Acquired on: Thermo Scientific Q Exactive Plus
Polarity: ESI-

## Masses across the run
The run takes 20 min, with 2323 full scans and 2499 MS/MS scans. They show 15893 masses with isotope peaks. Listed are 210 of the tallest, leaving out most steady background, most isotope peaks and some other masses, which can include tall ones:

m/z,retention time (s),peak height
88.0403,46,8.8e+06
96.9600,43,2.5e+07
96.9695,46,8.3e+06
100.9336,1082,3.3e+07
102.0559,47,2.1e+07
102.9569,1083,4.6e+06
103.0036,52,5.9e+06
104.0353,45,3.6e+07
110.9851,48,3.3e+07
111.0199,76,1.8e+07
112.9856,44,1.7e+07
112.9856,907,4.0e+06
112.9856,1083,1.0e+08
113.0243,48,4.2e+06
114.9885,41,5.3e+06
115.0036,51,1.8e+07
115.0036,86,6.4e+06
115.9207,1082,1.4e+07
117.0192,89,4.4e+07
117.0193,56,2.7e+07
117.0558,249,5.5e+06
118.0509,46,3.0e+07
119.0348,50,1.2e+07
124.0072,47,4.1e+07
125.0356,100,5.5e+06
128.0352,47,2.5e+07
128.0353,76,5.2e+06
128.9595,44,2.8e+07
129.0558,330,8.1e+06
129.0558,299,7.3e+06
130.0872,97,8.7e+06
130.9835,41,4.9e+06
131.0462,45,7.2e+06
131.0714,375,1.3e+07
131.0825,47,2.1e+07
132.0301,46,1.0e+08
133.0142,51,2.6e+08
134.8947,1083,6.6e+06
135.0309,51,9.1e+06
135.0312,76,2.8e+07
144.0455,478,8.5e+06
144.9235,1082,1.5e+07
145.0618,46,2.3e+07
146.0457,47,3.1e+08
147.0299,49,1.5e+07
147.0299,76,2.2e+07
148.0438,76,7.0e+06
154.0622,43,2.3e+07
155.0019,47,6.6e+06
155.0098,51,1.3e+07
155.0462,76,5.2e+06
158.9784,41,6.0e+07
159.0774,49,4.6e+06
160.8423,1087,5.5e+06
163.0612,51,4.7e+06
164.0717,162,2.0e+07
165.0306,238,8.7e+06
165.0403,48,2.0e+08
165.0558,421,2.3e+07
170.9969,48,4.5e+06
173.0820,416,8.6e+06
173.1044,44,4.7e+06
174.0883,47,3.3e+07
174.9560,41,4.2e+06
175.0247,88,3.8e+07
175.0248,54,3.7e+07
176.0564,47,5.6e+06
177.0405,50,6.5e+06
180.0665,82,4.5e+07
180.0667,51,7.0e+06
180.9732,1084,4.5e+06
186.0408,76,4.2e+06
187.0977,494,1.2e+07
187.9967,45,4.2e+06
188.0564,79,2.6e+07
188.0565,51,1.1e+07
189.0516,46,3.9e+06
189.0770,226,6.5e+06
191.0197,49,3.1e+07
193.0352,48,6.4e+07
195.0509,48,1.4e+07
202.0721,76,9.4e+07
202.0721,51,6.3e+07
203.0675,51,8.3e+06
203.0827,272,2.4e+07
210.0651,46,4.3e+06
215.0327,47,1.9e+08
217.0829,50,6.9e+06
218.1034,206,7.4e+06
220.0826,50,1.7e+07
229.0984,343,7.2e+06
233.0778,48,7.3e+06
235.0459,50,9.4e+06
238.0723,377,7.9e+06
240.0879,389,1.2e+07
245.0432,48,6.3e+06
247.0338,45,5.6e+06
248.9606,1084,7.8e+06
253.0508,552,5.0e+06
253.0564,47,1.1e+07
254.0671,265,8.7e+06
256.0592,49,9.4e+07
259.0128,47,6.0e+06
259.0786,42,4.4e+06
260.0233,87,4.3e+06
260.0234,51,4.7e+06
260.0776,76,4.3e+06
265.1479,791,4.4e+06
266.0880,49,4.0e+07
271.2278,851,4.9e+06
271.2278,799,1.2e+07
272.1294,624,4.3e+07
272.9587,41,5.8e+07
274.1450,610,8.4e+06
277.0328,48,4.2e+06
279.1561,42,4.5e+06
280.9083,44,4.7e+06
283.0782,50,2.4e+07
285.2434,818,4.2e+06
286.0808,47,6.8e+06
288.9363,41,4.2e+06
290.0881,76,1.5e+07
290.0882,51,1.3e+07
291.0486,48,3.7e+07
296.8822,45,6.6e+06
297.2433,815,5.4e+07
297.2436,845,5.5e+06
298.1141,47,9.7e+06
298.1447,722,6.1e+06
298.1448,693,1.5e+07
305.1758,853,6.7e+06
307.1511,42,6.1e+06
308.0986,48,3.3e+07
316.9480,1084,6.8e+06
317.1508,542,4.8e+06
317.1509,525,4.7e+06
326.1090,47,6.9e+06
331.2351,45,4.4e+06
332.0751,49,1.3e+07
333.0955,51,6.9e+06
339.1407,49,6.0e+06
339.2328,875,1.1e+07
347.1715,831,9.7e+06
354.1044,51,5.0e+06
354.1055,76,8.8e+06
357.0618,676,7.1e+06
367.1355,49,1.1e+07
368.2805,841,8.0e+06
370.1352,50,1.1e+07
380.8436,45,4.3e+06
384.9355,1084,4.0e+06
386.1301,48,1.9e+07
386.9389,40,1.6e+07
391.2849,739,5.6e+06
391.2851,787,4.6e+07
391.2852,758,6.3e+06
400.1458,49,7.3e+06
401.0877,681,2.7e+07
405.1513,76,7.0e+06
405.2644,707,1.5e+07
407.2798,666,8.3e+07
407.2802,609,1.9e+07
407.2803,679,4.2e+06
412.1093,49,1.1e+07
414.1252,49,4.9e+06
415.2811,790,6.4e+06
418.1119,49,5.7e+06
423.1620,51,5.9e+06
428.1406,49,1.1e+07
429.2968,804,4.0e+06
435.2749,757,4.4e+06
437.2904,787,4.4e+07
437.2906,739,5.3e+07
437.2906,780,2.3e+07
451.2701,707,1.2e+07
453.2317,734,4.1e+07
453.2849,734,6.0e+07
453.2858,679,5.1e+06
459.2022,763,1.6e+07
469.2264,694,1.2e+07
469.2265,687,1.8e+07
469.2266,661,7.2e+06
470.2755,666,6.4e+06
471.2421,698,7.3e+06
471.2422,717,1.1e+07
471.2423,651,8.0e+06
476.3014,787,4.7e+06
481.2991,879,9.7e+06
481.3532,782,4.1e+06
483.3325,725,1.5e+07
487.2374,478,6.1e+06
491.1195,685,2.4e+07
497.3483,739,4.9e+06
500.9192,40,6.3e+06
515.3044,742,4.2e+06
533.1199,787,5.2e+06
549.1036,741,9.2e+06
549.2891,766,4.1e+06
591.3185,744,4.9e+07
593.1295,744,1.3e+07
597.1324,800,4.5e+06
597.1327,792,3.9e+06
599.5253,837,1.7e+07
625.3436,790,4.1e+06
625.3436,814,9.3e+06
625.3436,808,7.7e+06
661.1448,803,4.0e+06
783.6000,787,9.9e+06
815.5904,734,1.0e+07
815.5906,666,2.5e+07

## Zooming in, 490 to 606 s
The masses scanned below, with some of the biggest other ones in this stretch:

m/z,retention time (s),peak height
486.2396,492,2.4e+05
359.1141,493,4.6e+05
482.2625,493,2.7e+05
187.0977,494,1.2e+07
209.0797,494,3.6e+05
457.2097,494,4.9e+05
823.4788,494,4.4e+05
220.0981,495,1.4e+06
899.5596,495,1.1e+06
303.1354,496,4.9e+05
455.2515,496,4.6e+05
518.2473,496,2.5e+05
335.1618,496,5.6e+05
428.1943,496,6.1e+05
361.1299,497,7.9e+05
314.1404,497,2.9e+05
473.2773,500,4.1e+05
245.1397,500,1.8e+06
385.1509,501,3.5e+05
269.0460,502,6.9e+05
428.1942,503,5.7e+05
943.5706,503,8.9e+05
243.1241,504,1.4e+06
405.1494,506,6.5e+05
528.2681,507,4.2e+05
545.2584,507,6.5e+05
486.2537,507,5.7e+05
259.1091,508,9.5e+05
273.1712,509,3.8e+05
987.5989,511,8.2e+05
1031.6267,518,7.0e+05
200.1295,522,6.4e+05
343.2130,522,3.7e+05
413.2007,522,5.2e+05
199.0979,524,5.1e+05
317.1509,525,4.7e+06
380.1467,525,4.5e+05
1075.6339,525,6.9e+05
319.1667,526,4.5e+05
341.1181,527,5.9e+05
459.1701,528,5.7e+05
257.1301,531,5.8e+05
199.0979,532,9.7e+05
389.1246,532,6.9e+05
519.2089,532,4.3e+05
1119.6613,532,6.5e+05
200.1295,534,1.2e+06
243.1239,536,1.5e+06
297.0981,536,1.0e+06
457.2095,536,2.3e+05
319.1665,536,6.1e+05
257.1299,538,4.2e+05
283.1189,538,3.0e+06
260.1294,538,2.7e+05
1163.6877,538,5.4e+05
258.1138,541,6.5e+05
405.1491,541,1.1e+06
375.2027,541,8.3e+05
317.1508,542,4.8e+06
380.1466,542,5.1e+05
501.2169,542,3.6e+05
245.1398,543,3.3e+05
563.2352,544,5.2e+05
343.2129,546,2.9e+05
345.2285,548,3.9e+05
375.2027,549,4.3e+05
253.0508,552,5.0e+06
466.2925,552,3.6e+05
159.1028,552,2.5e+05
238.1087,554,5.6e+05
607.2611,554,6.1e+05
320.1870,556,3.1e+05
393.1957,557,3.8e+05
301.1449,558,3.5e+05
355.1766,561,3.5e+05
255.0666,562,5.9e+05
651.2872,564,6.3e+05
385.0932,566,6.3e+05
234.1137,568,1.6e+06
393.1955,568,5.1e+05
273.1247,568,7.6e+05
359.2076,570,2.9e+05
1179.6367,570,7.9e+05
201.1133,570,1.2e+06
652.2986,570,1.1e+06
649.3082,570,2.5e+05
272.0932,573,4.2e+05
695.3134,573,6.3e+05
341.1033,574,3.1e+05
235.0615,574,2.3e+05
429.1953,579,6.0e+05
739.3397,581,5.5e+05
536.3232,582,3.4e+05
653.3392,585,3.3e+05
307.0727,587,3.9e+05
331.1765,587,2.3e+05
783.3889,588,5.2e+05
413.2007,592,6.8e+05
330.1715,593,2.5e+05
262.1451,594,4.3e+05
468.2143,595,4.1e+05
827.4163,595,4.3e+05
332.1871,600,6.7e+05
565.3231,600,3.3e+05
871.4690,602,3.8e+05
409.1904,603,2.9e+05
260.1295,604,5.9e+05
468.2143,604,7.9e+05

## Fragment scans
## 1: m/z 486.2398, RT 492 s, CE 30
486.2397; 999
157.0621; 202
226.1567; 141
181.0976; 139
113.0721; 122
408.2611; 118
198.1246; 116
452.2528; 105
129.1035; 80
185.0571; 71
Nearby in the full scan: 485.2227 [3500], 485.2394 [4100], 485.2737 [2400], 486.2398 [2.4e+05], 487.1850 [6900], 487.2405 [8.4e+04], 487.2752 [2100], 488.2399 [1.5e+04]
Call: Tentative composition C21H36N5O6S-.
Peak formulas, by exact mass: 113.0721 C5H9N2O-; 129.1035 C6H13N2O-; 157.0621 C6H9N2O3-; 181.0976 C9H13N2O2-; 185.0571 C7H9N2O4-; 198.1246 C9H16N3O2-; 226.1567 C11H20N3O2-; 408.2611 C20H34N5O4- (CH2O2S lost); 452.2528 C21H34N5O6- (H2S lost); 486.2397 C21H36N5O6S- precursor

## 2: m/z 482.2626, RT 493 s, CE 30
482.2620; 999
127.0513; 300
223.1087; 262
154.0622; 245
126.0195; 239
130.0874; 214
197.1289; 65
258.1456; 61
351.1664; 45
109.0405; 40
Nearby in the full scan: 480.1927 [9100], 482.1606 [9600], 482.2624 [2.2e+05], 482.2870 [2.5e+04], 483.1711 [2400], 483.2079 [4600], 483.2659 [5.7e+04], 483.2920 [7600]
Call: Tentative composition C22H36N5O7-.
Peak formulas, by exact mass: 109.0405 C5H5N2O-; 126.0195 C5H4NO3-; 127.0513 C5H7N2O2-; 130.0874 C6H12NO2-; 154.0622 C6H8N3O2-; 197.1289 C10H17N2O2-; 223.1087 C11H15N2O3-; 258.1456 C11H20N3O4-; 351.1664 C16H23N4O5-; 482.2620 C22H36N5O7- precursor

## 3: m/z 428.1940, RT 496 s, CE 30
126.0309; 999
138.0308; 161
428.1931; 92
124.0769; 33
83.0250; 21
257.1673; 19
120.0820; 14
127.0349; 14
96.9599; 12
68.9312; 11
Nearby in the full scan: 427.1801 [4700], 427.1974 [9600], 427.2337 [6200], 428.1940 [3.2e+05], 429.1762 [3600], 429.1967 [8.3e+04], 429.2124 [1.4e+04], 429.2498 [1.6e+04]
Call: Tentative composition C21H26N5O5-.
Peak formulas, by exact mass: 126.0309 C4H4N3O2-; 138.0308 C5H4N3O2-; 428.1931 C21H26N5O5- precursor

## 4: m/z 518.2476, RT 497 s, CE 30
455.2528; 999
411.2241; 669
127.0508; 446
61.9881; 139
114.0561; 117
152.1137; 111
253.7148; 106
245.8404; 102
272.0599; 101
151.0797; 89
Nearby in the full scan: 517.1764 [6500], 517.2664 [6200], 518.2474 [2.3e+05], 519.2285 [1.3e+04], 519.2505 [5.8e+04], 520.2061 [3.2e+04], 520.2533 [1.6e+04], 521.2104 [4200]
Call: Ranked ion formulas (unconfirmed): C30H36N3O3S-, score 0.13.

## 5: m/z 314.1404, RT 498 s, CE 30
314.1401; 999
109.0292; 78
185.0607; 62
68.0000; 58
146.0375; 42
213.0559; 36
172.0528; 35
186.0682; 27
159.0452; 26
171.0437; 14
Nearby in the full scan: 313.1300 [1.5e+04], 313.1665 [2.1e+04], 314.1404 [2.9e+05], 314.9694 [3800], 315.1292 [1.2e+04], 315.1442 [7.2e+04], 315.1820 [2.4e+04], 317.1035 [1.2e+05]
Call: Tentative composition C18H20NO4-.
Structure candidates for C18H21NO4 [M-H]-, most likely first: 0.16 O=c1oc2c(CNCC3CCCO3)c(O)ccc2c2c1CCC2; 0.84 none of these
Peak formulas, by exact mass: 109.0292 C6H5O2-; 146.0375 C9H6O2-•; 159.0452 C10H7O2-; 172.0528 C11H8O2-•; 185.0607 C12H9O2-; 186.0682 C12H10O2-•; 213.0559 C13H9O3-; 314.1401 C18H20NO4- precursor

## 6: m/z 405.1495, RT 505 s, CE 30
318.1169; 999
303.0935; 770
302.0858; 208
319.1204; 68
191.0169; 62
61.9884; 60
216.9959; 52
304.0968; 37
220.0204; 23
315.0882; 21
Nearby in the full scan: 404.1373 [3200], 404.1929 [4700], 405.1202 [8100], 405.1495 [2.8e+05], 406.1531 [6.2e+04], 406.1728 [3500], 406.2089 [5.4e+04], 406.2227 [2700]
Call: Ranked ion formulas (unconfirmed): C20H25N2O5S-, score 0.78. The first would be C20H26N2O5S as [M-H]-. If C20H25N2O5S-: fragments: 318.1169 C17H20NO3S-, 302.0858 C16H16NO3S-, 191.0169 C10H7O2S-.

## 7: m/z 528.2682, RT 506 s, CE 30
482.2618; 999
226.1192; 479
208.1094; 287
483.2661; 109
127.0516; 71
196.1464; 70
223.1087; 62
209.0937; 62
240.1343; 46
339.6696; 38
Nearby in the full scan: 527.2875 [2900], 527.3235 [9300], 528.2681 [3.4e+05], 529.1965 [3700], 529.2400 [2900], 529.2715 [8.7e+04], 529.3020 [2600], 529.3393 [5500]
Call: Losses from the precursor: CH2O2 to 482.2618.

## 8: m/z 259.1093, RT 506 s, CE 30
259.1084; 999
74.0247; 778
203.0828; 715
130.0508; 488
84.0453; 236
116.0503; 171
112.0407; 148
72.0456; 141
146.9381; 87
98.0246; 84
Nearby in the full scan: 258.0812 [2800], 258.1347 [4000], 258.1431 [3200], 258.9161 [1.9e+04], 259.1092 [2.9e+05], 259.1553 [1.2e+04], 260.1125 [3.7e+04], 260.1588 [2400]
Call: C14H15N2O3-; most likely C14H16N2O3 as [M-H]-. No structure assigned. Class: Carboxylic acids and derivatives.
Peak formulas, by exact mass: 72.0456 C3H6NO-; 74.0247 C2H4NO2-; 84.0453 C4H6NO-; 98.0246 C4H4NO2-; 112.0407 C5H6NO2-; 116.0503 C8H6N-; 130.0508 C5H8NO3-; 203.0828 C11H11N2O2- (C3H4O lost); 259.1084 C14H15N2O3- precursor

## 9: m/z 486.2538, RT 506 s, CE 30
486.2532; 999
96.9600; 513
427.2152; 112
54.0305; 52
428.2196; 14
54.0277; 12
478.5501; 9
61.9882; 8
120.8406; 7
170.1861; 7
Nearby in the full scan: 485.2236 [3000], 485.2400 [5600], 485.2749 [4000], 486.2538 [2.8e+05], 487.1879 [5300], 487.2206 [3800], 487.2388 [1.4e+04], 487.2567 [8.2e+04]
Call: Tentative composition C24H40NO7S-.
Peak formulas, by exact mass: 96.9600 HO4S-; 427.2152 C22H35O6S- (C2H5NO lost); 486.2532 C24H40NO7S- precursor

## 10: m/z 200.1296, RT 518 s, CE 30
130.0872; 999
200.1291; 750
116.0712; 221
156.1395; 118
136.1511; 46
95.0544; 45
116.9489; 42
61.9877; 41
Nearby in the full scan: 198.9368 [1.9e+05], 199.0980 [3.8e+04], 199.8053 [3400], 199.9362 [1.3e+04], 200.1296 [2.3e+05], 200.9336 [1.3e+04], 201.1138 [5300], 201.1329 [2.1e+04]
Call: C10H18NO3-; most likely C10H19NO3 as [M-H]-. No structure assigned. Class: Carboxylic acids and derivatives.
Structure candidates for C10H19NO3 [M-H]-, most likely first: 0.19 C4:0 N-Acyl Leucine, CCCC(=O)NC(CC(C)C)C(=O)O; 0.04 N-butyryl-isoleucine, CCCC(=O)NC(C(=O)O)C(C)CC; 0.77 none of these
Peak formulas, by exact mass: 116.0712 C5H10NO2- (C5H8O lost); 130.0872 C6H12NO2- (C4H6O lost); 156.1395 C9H18NO- (CO2 lost); 200.1291 C10H18NO3- precursor

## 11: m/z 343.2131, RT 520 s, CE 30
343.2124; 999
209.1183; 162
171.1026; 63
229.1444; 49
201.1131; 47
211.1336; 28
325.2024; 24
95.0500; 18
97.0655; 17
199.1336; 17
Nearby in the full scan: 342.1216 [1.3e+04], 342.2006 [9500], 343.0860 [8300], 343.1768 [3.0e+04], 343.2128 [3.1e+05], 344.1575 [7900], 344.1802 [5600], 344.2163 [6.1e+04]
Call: Ion formula C18H31O6-; adduct and structure open.
Peak formulas, by exact mass: 95.0500 C6H7O-; 97.0655 C6H9O-; 171.1026 C9H15O3-; 199.1336 C11H19O3-; 201.1131 C10H17O4-; 209.1183 C12H17O3-; 211.1336 C12H19O3-; 229.1444 C12H21O4-; 325.2024 C18H29O5- (H2O lost); 343.2124 C18H31O6- precursor

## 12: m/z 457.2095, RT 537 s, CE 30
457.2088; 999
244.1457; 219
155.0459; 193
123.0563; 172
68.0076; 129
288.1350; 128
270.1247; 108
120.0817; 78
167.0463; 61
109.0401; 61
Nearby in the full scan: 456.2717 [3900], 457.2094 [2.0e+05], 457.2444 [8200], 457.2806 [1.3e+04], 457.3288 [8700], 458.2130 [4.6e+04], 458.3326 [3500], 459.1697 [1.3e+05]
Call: Ranked ion formulas (unconfirmed): C23H29N4O6-, score 0.54. If C23H29N4O6-: assigned ions: 288.1350 C15H18N3O3-, 270.1247 C15H16N3O2-, 244.1457 C14H18N3O-, 167.0463 C7H7N2O3-, 155.0459 C6H7N2O3-, 123.0563 C6H7N2O-, 120.0817 C8H10N-, 109.0401 C5H5N2O-.

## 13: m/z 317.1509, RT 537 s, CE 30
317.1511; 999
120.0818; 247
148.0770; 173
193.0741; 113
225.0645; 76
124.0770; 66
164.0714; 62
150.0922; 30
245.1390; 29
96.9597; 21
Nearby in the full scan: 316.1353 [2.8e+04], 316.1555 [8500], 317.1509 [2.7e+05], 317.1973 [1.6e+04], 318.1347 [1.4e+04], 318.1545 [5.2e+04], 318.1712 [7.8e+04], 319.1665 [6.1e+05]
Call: Tentative composition C17H21N2O4-.
Peak formulas, by exact mass: 120.0818 C8H10N-; 124.0770 C7H10NO-; 148.0770 C9H10NO-; 150.0922 C9H12NO-; 164.0714 C9H10NO2-; 193.0741 C10H11NO3-•; 317.1511 C17H21N2O4- precursor

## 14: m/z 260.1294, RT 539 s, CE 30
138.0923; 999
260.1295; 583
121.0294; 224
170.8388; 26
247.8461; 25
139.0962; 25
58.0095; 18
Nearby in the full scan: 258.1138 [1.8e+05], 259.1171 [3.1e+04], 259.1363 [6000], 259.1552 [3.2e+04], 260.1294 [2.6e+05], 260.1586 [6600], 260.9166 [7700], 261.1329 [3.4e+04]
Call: Tentative composition C15H18NO3-.
Peak formulas, by exact mass: 121.0294 C7H5O2-; 138.0923 C8H12NO-; 260.1295 C15H18NO3- precursor

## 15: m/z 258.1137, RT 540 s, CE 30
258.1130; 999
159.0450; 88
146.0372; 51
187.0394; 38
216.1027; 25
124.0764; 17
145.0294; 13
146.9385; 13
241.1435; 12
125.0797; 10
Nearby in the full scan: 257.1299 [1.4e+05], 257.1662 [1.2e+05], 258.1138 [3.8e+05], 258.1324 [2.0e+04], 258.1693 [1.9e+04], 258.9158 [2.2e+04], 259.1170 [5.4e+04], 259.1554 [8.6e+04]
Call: C15H16NO3-; most likely C15H17NO3 as [M-H]-. No structure assigned.
Peak formulas, by exact mass: 124.0764 C7H10NO-; 145.0294 C9H5O2-; 146.0372 C9H6O2-•; 159.0450 C10H7O2- (C5H9NO lost); 187.0394 C11H7O3- (C4H9N lost); 216.1027 C13H14NO2- (C2H2O lost); 258.1130 C15H16NO3- precursor

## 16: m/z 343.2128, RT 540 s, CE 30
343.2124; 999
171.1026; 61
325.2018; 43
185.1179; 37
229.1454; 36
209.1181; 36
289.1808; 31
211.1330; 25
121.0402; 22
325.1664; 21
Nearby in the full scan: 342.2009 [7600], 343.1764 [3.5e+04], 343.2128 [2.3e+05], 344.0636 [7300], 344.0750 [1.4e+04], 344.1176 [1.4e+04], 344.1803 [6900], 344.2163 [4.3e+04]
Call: Ion formula C18H31O6-; adduct and structure open. Class: Fatty Acyls.
Peak formulas, by exact mass: 171.1026 C9H15O3-; 185.1179 C10H17O3-; 209.1181 C12H17O3-; 211.1330 C12H19O3-; 289.1808 C18H25O3- (3 H2O lost); 325.2018 C18H29O5- (H2O lost); 343.2124 C18H31O6- precursor

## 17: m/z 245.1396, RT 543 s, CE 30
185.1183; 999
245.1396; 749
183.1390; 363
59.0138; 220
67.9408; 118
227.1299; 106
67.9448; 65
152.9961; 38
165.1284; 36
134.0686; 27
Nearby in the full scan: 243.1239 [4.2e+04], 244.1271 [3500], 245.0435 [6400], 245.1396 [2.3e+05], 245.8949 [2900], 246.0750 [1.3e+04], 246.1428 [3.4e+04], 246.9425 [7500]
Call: Ion formula C12H21O5-; adduct and structure open. Class: Hydroxy acids and derivatives.
Peak formulas, by exact mass: 59.0138 C2H3O2-; 183.1390 C11H19O2- (CH2O3 lost); 185.1183 C10H17O3- (C2H4O2 lost); 245.1396 C12H21O5- precursor

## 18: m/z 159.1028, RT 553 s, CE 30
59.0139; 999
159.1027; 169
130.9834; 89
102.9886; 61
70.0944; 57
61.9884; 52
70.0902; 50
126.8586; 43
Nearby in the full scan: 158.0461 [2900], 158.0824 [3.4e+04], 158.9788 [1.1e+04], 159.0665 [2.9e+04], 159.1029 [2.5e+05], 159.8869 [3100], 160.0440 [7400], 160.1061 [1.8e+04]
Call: C8H15O3-; most likely C8H16O3 as [M-H]-. No structure assigned.
Structure candidates for C8H16O3 [M-H]-, most likely first: 0.29 3-Hydroxyoctanoic acid, CCCCCC(O)CC(=O)O; 0.12 3-hydroxy-isoheptanoic acid, CC(C)CCC(O)CC(=O)O; 0.59 none of these
Peak formulas, by exact mass: 59.0139 C2H3O2-; 159.1027 C8H15O3- precursor

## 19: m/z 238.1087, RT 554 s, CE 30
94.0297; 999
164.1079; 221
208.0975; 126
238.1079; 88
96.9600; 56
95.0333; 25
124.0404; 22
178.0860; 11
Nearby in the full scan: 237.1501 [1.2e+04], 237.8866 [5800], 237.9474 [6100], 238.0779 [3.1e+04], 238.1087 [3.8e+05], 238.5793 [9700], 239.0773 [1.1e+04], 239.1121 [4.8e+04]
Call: C12H16NO4-; most likely C12H17NO4 as [M-H]-. No structure assigned.
Structure candidates for C12H17NO4 [M-H]-, most likely first: 0.17 1-(5-carboxypentyl)pyrraline, O=Cc1ccc(CO)n1CCCCCC(=O)O; 0.06 2-[2-formyl-5-(hydroxymethyl)pyrrol-1-yl]hexanoic acid, CCCCC(C(=O)O)n1c(C=O)ccc1CO; 0.05 CC(C)CC(C(=O)O)n1c(C=O)ccc1CO (in silico); 0.72 none of these
Peak formulas, by exact mass: 94.0297 C5H4NO-; 164.1079 C10H14NO- (C2H2O3 lost); 208.0975 C11H14NO3- (CH2O lost); 238.1079 C12H16NO4- precursor

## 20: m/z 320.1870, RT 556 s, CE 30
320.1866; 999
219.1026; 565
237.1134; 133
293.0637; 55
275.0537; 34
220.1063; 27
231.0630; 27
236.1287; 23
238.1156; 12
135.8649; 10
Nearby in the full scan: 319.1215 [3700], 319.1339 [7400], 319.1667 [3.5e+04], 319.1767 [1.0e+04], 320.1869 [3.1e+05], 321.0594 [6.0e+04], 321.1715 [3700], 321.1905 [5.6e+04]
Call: Tentative composition C18H26NO4-.
Structure candidates for C18H27NO4 [M-H]-, most likely first: 0.12 Cc1c(C)c(O)c(C=CC(C)(O)C(=O)NCC(C)C)c(C)c1O; 0.05 Cc1c(C)c(O)c(C=CC(C)(O)C(=O)NC(C)(C)C)c(C)c1O; 0.83 none of these
Peak formulas, by exact mass: 219.1026 C13H15O3-; 236.1287 C13H18NO3- (C5H8O lost); 237.1134 C13H17O4- (C5H9N lost); 320.1866 C18H26NO4- precursor

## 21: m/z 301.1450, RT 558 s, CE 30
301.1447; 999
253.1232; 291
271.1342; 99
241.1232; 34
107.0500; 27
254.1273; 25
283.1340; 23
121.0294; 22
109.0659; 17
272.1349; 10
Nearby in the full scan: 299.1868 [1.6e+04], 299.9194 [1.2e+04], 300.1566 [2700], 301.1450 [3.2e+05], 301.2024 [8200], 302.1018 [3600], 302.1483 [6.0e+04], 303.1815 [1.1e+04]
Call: [M-H]- of Enterodiol (C18H22O4); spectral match. OCC(Cc1cccc(O)c1)C(CO)Cc1cccc(O)c1. Class: Lignans, neolignans and related compounds > Dibenzylbutane lignans.
Peak formulas, by exact mass: 107.0500 C7H7O-; 109.0659 C7H9O-; 121.0294 C7H5O2-; 241.1232 C16H17O2- (C2H4O2 lost); 253.1232 C17H17O2- (CH4O2 lost); 271.1342 C17H19O3- (CH2O lost); 283.1340 C18H19O3- (H2O lost); 301.1447 C18H21O4- precursor

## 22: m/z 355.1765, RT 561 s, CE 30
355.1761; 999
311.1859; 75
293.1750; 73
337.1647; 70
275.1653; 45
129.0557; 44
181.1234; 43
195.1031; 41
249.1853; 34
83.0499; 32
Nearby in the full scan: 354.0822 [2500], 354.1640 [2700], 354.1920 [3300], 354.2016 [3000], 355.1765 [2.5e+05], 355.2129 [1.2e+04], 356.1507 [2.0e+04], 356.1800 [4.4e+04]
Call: C18H27O7-; most likely C18H28O7 as [M-H]-. No structure assigned.
Peak formulas, by exact mass: 83.0499 C5H7O-; 129.0557 C6H9O3-; 181.1234 C11H17O2-; 195.1031 C11H15O3-; 249.1853 C16H25O2-; 275.1653 C17H23O3- (CH4O4 lost); 293.1750 C17H25O4- (CH2O3 lost); 311.1859 C17H27O5- (CO2 lost); 337.1647 C18H25O6- (H2O lost); 355.1761 C18H27O7- precursor

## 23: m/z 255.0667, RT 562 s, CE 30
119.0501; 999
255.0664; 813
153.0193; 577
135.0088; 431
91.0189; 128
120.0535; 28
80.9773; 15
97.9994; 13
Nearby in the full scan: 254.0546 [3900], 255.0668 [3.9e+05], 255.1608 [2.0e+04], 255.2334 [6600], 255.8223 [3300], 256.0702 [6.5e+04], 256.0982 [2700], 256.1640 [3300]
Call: Ion formula C15H11O4-; adduct and structure open.
Peak formulas, by exact mass: 119.0501 C8H7O-; 153.0193 C7H5O4-; 255.0664 C15H11O4- precursor

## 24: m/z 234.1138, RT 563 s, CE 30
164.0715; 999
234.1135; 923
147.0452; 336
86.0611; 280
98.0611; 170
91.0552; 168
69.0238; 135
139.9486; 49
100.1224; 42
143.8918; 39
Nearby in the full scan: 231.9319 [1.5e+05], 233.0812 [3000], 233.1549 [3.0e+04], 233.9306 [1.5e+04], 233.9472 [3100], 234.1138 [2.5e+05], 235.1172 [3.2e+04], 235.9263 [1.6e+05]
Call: Ion formula C13H16NO3-; adduct and structure open. Class: Carboxylic acids and derivatives.
Peak formulas, by exact mass: 86.0611 C4H8NO-; 91.0552 C7H7-; 98.0611 C5H8NO-; 147.0452 C9H7O2- (C4H9NO lost); 164.0715 C9H10NO2- (C4H6O lost); 234.1135 C13H16NO3- precursor

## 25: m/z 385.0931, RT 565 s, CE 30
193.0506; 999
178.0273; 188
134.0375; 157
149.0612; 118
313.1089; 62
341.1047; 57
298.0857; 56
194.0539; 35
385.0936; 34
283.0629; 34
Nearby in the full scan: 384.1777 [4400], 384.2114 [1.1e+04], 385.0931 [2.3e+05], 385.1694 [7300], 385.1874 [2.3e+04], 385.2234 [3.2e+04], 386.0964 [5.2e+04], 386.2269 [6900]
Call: C20H17O8-; most likely C20H18O8 as [M-H]-. No structure assigned.
Structure candidates for C20H18O8 [M-H]-, most likely first: 0.19 COc1cc(C=C(Oc2ccc(C=CC(=O)O)cc2OC)C(=O)O)ccc1O; 0.05 COc1ccc(C=C(Oc2ccc(C=CC(=O)O)cc2OC)C(=O)O)cc1O; 0.76 none of these
Peak formulas, by exact mass: 134.0375 C8H6O2-•; 149.0612 C9H9O2-; 178.0273 C9H6O4-•; 193.0506 C10H9O4-; 313.1089 C18H17O5- (C2O3 lost); 385.0936 C20H17O8- precursor

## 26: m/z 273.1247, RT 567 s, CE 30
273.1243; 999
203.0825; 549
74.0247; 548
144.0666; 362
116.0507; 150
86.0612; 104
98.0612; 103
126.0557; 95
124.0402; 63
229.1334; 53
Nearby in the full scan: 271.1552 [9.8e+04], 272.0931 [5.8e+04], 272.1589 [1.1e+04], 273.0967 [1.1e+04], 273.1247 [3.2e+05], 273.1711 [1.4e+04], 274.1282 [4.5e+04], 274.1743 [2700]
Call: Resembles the [M-H]- spectrum of a known compound (O=C(CCc1ccc2c(c1)CCO2)NC(Cc1c[nH]c2ccccc12)C(=O)O, m/z 377.1507); the precursor differs by -C7H4O. Likely C15H18N2O3, observed as [M-H]-. The link is tentative.
Peak formulas, by exact mass: 74.0247 C2H4NO2-; 86.0612 C4H8NO-; 98.0612 C5H8NO-; 116.0507 C8H6N-; 126.0557 C6H8NO2-; 144.0666 C6H10NO3-; 203.0825 C11H11N2O2- (C4H6O lost); 273.1243 C15H17N2O3- precursor

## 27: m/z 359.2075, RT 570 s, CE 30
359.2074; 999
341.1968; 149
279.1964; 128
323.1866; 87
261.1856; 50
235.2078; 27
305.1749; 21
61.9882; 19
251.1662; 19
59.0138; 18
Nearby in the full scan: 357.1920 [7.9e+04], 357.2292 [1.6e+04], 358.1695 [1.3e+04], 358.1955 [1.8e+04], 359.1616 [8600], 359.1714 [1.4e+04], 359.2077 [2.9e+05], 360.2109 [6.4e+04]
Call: Ion formula C18H31O7-; adduct and structure open. Class: Fatty Acyls.
Peak formulas, by exact mass: 59.0138 C2H3O2-; 261.1856 C17H25O2-; 279.1964 C17H27O3- (CH4O4 lost); 305.1749 C18H25O4- (3 H2O lost); 323.1866 C18H27O5- (2 H2O lost); 341.1968 C18H29O6- (H2O lost); 359.2074 C18H31O7- precursor

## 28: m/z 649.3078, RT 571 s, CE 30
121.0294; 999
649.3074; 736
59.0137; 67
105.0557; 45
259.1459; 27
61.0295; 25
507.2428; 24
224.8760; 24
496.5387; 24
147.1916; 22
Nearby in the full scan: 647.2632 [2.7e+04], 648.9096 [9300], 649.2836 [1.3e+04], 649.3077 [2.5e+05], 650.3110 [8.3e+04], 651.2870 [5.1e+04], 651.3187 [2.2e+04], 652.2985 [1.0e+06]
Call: C30H49O15- fits the precursor's mass; [M-H]- of C30H50O15. Structure not assigned.
Peak formulas, by exact mass: 59.0137 C2H3O2-; 105.0557 C4H9O3-; 121.0294 C7H5O2-; 649.3074 C30H49O15- precursor

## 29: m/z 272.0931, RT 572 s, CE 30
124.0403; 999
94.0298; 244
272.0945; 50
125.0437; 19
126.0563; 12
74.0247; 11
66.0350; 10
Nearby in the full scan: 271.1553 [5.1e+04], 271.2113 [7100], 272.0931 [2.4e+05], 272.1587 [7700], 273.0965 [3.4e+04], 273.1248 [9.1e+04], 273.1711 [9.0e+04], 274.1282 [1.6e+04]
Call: C15H14NO4-; most likely C15H15NO4 as [M-H]-. No structure assigned.
Peak formulas, by exact mass: 94.0298 C5H4NO-; 124.0403 C6H6NO2-; 272.0945 C15H14NO4- precursor

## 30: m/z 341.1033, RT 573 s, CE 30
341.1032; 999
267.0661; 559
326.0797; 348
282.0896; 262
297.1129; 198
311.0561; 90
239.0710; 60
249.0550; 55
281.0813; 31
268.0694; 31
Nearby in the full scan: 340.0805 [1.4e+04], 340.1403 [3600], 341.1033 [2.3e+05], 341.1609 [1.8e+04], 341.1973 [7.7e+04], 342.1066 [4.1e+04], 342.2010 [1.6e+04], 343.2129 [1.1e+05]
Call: Ion formula C19H17O6-; adduct and structure open. Class: Stilbenes.
Peak formulas, by exact mass: 239.0710 C15H11O3-; 249.0550 C16H9O3- (C3H8O3 lost); 267.0661 C16H11O4- (C3H6O2 lost); 281.0813 C17H13O4- (C2H4O2 lost); 282.0896 C17H14O4-•; 297.1129 C18H17O4- (CO2 lost); 311.0561 C17H11O6- (C2H6 lost); 326.0797 C18H14O6-•; 341.1032 C19H17O6- precursor

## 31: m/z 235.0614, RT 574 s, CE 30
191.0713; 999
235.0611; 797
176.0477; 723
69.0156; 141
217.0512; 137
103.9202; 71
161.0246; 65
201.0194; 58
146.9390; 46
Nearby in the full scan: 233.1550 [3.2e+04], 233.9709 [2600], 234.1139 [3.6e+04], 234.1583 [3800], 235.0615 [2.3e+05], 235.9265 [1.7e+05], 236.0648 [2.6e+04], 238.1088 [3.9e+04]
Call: C12H11O5-; most likely C12H12O5 as [M-H]-. No structure assigned.
Structure candidates for C12H12O5 [M-H]-, most likely first: 0.12 COc1c(O)c(CCC(=O)O)cc2ccoc12; 0.03 COc1c(O)cc2ccoc(CCC(=O)O)c1-2; 0.85 none of these
Peak formulas, by exact mass: 161.0246 C9H5O3- (C3H6O2 lost); 176.0477 C10H8O3-•; 191.0713 C11H11O3- (CO2 lost); 217.0512 C12H9O4- (H2O lost); 235.0611 C12H11O5- precursor

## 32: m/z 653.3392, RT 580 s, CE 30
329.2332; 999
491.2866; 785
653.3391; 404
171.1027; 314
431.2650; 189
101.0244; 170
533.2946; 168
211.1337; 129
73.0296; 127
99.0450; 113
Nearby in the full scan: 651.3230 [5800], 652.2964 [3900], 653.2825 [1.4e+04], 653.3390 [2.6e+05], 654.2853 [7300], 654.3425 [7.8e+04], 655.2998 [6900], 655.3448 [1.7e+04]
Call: Ion formula C30H53O15-; adduct and structure open.
Peak formulas, by exact mass: 73.0296 C3H5O2-; 99.0450 C5H7O2-; 101.0244 C4H5O3-; 171.1027 C9H15O3-; 211.1337 C12H19O3-; 329.2332 C18H33O5-; 431.2650 C22H39O8-; 491.2866 C24H43O10-; 533.2946 C26H45O11-; 653.3391 C30H53O15- precursor

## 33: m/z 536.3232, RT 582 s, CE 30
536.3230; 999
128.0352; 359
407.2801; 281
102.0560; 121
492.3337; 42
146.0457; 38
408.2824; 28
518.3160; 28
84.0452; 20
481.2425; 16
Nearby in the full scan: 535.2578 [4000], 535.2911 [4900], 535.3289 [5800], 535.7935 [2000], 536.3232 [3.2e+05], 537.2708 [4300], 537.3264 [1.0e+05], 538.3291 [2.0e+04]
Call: Ion formula C29H46NO8-; adduct and structure open. Class: Steroids and steroid derivatives.
Peak formulas, by exact mass: 84.0452 C4H6NO-; 102.0560 C4H8NO2-; 128.0352 C5H6NO3-; 146.0457 C5H8NO4-; 407.2801 C24H39O5-; 492.3337 C28H46NO6- (CO2 lost); 536.3230 C29H46NO8- precursor

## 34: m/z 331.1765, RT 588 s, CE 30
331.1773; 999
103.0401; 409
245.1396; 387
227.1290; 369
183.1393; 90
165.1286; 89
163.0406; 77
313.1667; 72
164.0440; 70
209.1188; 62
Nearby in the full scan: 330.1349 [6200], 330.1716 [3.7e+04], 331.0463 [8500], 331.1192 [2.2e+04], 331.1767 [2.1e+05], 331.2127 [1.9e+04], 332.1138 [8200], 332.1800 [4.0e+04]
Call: Tentative composition C16H27O7-.
Peak formulas, by exact mass: 103.0401 C4H7O3-; 163.0406 C9H7O3-; 165.1286 C11H17O-; 183.1393 C11H19O2-; 209.1188 C12H17O3-; 227.1290 C12H19O4-; 245.1396 C12H21O5- (C4H6O2 lost); 331.1773 C16H27O7- precursor

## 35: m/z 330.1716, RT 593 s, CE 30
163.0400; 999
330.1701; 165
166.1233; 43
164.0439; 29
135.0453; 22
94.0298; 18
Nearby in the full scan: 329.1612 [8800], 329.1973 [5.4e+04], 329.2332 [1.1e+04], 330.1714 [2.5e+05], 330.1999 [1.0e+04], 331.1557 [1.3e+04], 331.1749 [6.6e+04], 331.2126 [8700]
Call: Tentative composition C19H24NO4-.
Peak formulas, by exact mass: 163.0400 C9H7O3-; 166.1233 C10H16NO-; 330.1701 C19H24NO4- precursor

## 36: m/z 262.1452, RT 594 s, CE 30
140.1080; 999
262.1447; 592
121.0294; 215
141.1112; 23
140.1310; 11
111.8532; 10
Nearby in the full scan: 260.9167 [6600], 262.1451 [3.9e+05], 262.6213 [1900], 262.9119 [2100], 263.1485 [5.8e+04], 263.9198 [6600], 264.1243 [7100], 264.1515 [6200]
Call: Tentative composition C15H20NO3-.
Peak formulas, by exact mass: 121.0294 C7H5O2-; 140.1080 C8H14NO-; 262.1447 C15H20NO3- precursor

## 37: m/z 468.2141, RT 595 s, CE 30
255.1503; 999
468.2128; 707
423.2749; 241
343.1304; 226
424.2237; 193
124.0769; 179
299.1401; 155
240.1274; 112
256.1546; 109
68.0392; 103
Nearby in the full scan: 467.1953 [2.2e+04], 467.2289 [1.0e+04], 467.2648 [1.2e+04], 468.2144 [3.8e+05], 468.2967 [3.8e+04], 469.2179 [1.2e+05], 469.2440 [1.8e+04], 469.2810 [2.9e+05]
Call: C25H30N3O6-; most likely C25H31N3O6 as [M-H]-. No structure assigned.
Peak formulas, by exact mass: 124.0769 C7H10NO-; 240.1274 C15H16N2O-•; 255.1503 C16H19N2O-; 299.1401 C17H19N2O3-; 343.1304 C18H19N2O5-; 424.2237 C24H30N3O4- (CO2 lost); 468.2128 C25H30N3O6- precursor

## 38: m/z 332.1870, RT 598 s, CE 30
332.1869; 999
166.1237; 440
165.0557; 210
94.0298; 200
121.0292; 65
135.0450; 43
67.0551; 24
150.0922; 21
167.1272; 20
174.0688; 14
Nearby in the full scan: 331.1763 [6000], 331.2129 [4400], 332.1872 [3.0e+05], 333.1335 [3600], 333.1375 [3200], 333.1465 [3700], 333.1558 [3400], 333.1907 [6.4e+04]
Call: Ion formula C19H26NO4-; adduct and structure open.
Peak formulas, by exact mass: 67.0551 C5H7-; 94.0298 C5H4NO-; 121.0292 C7H5O2-; 135.0450 C8H7O2-; 150.0922 C9H12NO-; 165.0557 C9H9O3-; 166.1237 C10H16NO-; 332.1869 C19H26NO4- precursor

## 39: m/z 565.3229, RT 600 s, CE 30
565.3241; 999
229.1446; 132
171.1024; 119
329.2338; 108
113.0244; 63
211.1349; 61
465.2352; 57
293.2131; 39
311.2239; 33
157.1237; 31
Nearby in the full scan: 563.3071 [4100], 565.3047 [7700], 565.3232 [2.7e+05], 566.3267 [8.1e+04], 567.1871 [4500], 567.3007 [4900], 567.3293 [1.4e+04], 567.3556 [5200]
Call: C27H49O12-; most likely C27H50O12 as [M-H]-. No structure assigned.
Peak formulas, by exact mass: 113.0244 C5H5O3-; 157.1237 C9H17O2-; 171.1024 C9H15O3-; 229.1446 C12H21O4-; 329.2338 C18H33O5-; 465.2352 C21H37O11-; 565.3241 C27H49O12- precursor

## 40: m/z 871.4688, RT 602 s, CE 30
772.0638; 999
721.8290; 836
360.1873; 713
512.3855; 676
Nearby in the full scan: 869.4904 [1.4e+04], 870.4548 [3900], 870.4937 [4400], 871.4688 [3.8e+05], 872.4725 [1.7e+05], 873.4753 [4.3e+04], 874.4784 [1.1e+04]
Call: Tentative composition C44H71O17-. Some main peaks are unassigned, so the spectrum may be mixed.

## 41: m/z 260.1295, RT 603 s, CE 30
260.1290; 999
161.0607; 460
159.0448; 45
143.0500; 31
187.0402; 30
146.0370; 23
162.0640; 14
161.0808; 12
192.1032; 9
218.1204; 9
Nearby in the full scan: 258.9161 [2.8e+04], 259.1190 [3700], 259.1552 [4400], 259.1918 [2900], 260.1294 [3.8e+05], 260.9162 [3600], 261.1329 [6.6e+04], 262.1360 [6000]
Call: C15H18NO3-; most likely C15H19NO3 as [M-H]-. No structure assigned.
Peak formulas, by exact mass: 143.0500 C10H7O-; 159.0448 C10H7O2-; 161.0607 C10H9O2- (C5H9NO lost); 187.0402 C11H7O3- (C4H11N lost); 260.1290 C15H18NO3- precursor

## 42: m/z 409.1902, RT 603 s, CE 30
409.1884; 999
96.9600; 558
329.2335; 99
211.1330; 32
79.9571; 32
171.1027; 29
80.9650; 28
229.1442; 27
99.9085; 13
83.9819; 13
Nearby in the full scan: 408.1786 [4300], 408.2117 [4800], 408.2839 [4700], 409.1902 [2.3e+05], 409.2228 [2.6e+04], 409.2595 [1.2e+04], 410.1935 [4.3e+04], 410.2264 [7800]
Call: C18H33O8S-; most likely C18H34O8S as [M-H]-. No structure assigned. Class: Fatty Acyls.
Structure candidates for C18H34O8S [M-H]-, most likely first: 0.09 CCCCCC(O)C(C=CC(O)CCCCCCCC(=O)O)OS(=O)(=O)O (in silico); 0.05 CCCCCC(OS(=O)(=O)O)C(O)C=CC(O)CCCCCCCC(=O)O (in silico); 0.05 CCCCCC(O)C=CC(O)C(CCCCCCCC(=O)O)OS(=O)(=O)O (in silico); 0.81 none of these
Peak formulas, by exact mass: 80.9650 HO3S-; 96.9600 HO4S-; 171.1027 C9H15O3-; 211.1330 C12H19O3-; 229.1442 C12H21O4-; 329.2335 C18H33O5- (SO3 lost); 409.1884 C18H33O8S- precursor

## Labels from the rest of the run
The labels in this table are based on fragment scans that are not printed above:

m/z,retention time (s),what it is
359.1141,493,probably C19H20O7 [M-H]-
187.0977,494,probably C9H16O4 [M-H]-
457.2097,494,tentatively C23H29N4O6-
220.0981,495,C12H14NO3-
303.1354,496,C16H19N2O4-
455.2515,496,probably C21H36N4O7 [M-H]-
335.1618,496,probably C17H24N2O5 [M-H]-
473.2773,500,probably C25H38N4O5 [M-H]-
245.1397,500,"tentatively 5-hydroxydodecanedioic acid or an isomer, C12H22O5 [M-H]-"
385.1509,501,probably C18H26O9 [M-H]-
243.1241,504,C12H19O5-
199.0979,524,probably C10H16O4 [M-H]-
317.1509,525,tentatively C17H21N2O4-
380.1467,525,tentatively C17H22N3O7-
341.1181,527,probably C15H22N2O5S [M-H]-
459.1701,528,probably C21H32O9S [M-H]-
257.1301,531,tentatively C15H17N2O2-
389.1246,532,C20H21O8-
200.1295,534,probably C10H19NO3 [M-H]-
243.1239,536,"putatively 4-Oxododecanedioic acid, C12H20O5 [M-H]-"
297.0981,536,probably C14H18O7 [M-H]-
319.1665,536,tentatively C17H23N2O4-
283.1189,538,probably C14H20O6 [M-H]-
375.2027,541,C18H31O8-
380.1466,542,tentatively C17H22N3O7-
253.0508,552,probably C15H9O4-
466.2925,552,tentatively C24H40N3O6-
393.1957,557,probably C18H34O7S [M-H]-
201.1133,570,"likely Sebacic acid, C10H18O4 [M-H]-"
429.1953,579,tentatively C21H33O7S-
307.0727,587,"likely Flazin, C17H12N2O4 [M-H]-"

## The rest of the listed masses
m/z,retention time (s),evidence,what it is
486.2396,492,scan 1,tentatively C21H36N5O6S-
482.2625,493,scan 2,tentatively C22H36N5O7-
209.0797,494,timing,probably [M+Na-2H]- of the molecule that gives 187.0977 (C9H16O4)
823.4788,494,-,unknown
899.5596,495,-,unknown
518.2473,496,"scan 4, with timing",probably [M+NO3]- of the molecule that gives 455.2515 (C21H36N4O7)
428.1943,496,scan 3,tentatively C21H26N5O5-
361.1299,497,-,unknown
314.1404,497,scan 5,tentatively C18H20NO4-
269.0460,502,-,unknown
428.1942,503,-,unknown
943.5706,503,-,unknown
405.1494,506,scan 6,unknown
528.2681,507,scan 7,unknown
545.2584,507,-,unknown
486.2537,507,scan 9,tentatively C24H40NO7S-
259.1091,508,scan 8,probably C14H16N2O3 [M-H]-
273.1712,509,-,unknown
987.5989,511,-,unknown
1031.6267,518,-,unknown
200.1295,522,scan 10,probably C10H19NO3 [M-H]-
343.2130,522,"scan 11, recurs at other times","C18H31O6- (perhaps background, or a peak's tail)"
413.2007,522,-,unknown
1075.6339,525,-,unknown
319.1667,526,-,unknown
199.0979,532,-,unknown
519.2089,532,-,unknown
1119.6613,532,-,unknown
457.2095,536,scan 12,unknown
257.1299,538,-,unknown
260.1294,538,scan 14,tentatively C15H18NO3-
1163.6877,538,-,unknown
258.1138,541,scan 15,probably C15H17NO3 [M-H]-
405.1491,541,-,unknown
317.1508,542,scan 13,tentatively C17H21N2O4-
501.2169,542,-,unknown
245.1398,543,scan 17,C12H21O5-
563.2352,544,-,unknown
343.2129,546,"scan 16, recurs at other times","C18H31O6- (perhaps background, or a peak's tail)"
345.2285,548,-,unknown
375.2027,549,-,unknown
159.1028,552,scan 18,probably C8H16O3 [M-H]-
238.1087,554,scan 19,probably C12H17NO4 [M-H]-
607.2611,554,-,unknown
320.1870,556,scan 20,tentatively C18H26NO4-
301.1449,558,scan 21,"putatively Enterodiol, C18H22O4 [M-H]-"
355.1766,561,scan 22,probably C18H28O7 [M-H]-
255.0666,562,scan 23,C15H11O4-
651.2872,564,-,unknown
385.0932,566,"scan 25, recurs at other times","probably C20H18O8 [M-H]- (perhaps background, or a peak's tail)"
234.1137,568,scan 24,C13H16NO3-
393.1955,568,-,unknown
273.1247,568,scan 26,probably C15H18N2O3 [M-H]-
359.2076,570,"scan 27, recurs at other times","C18H31O7- (perhaps background, or a peak's tail)"
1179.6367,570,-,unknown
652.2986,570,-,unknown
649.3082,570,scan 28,probably C30H50O15 [M-H]-
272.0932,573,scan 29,probably C15H15NO4 [M-H]-
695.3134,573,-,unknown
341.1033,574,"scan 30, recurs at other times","C19H17O6- (perhaps background, or a peak's tail)"
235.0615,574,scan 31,probably C12H12O5 [M-H]-
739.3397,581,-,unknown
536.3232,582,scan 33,C29H46NO8-
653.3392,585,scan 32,C30H53O15-
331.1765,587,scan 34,tentatively C16H27O7-
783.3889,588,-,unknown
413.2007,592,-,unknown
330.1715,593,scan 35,tentatively C19H24NO4-
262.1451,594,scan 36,tentatively C15H20NO3-
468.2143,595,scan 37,probably C25H31N3O6 [M-H]-
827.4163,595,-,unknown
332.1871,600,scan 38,C19H26NO4-
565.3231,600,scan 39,probably C27H50O12 [M-H]-
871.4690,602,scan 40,tentatively C44H71O17- (the spectrum may be mixed)
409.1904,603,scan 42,probably C18H34O8S [M-H]-
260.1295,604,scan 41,probably C15H19NO3 [M-H]-
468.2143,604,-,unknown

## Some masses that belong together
- At 494 s, 2 masses probably come from one molecule, C9H16O4: 187.0977 [M-H]- and 209.0797 [M+Na-2H]-.
- At 496 s, 2 masses probably come from one molecule, C21H36N4O7: 455.2515 [M-H]- and 518.2473 [M+NO3]-.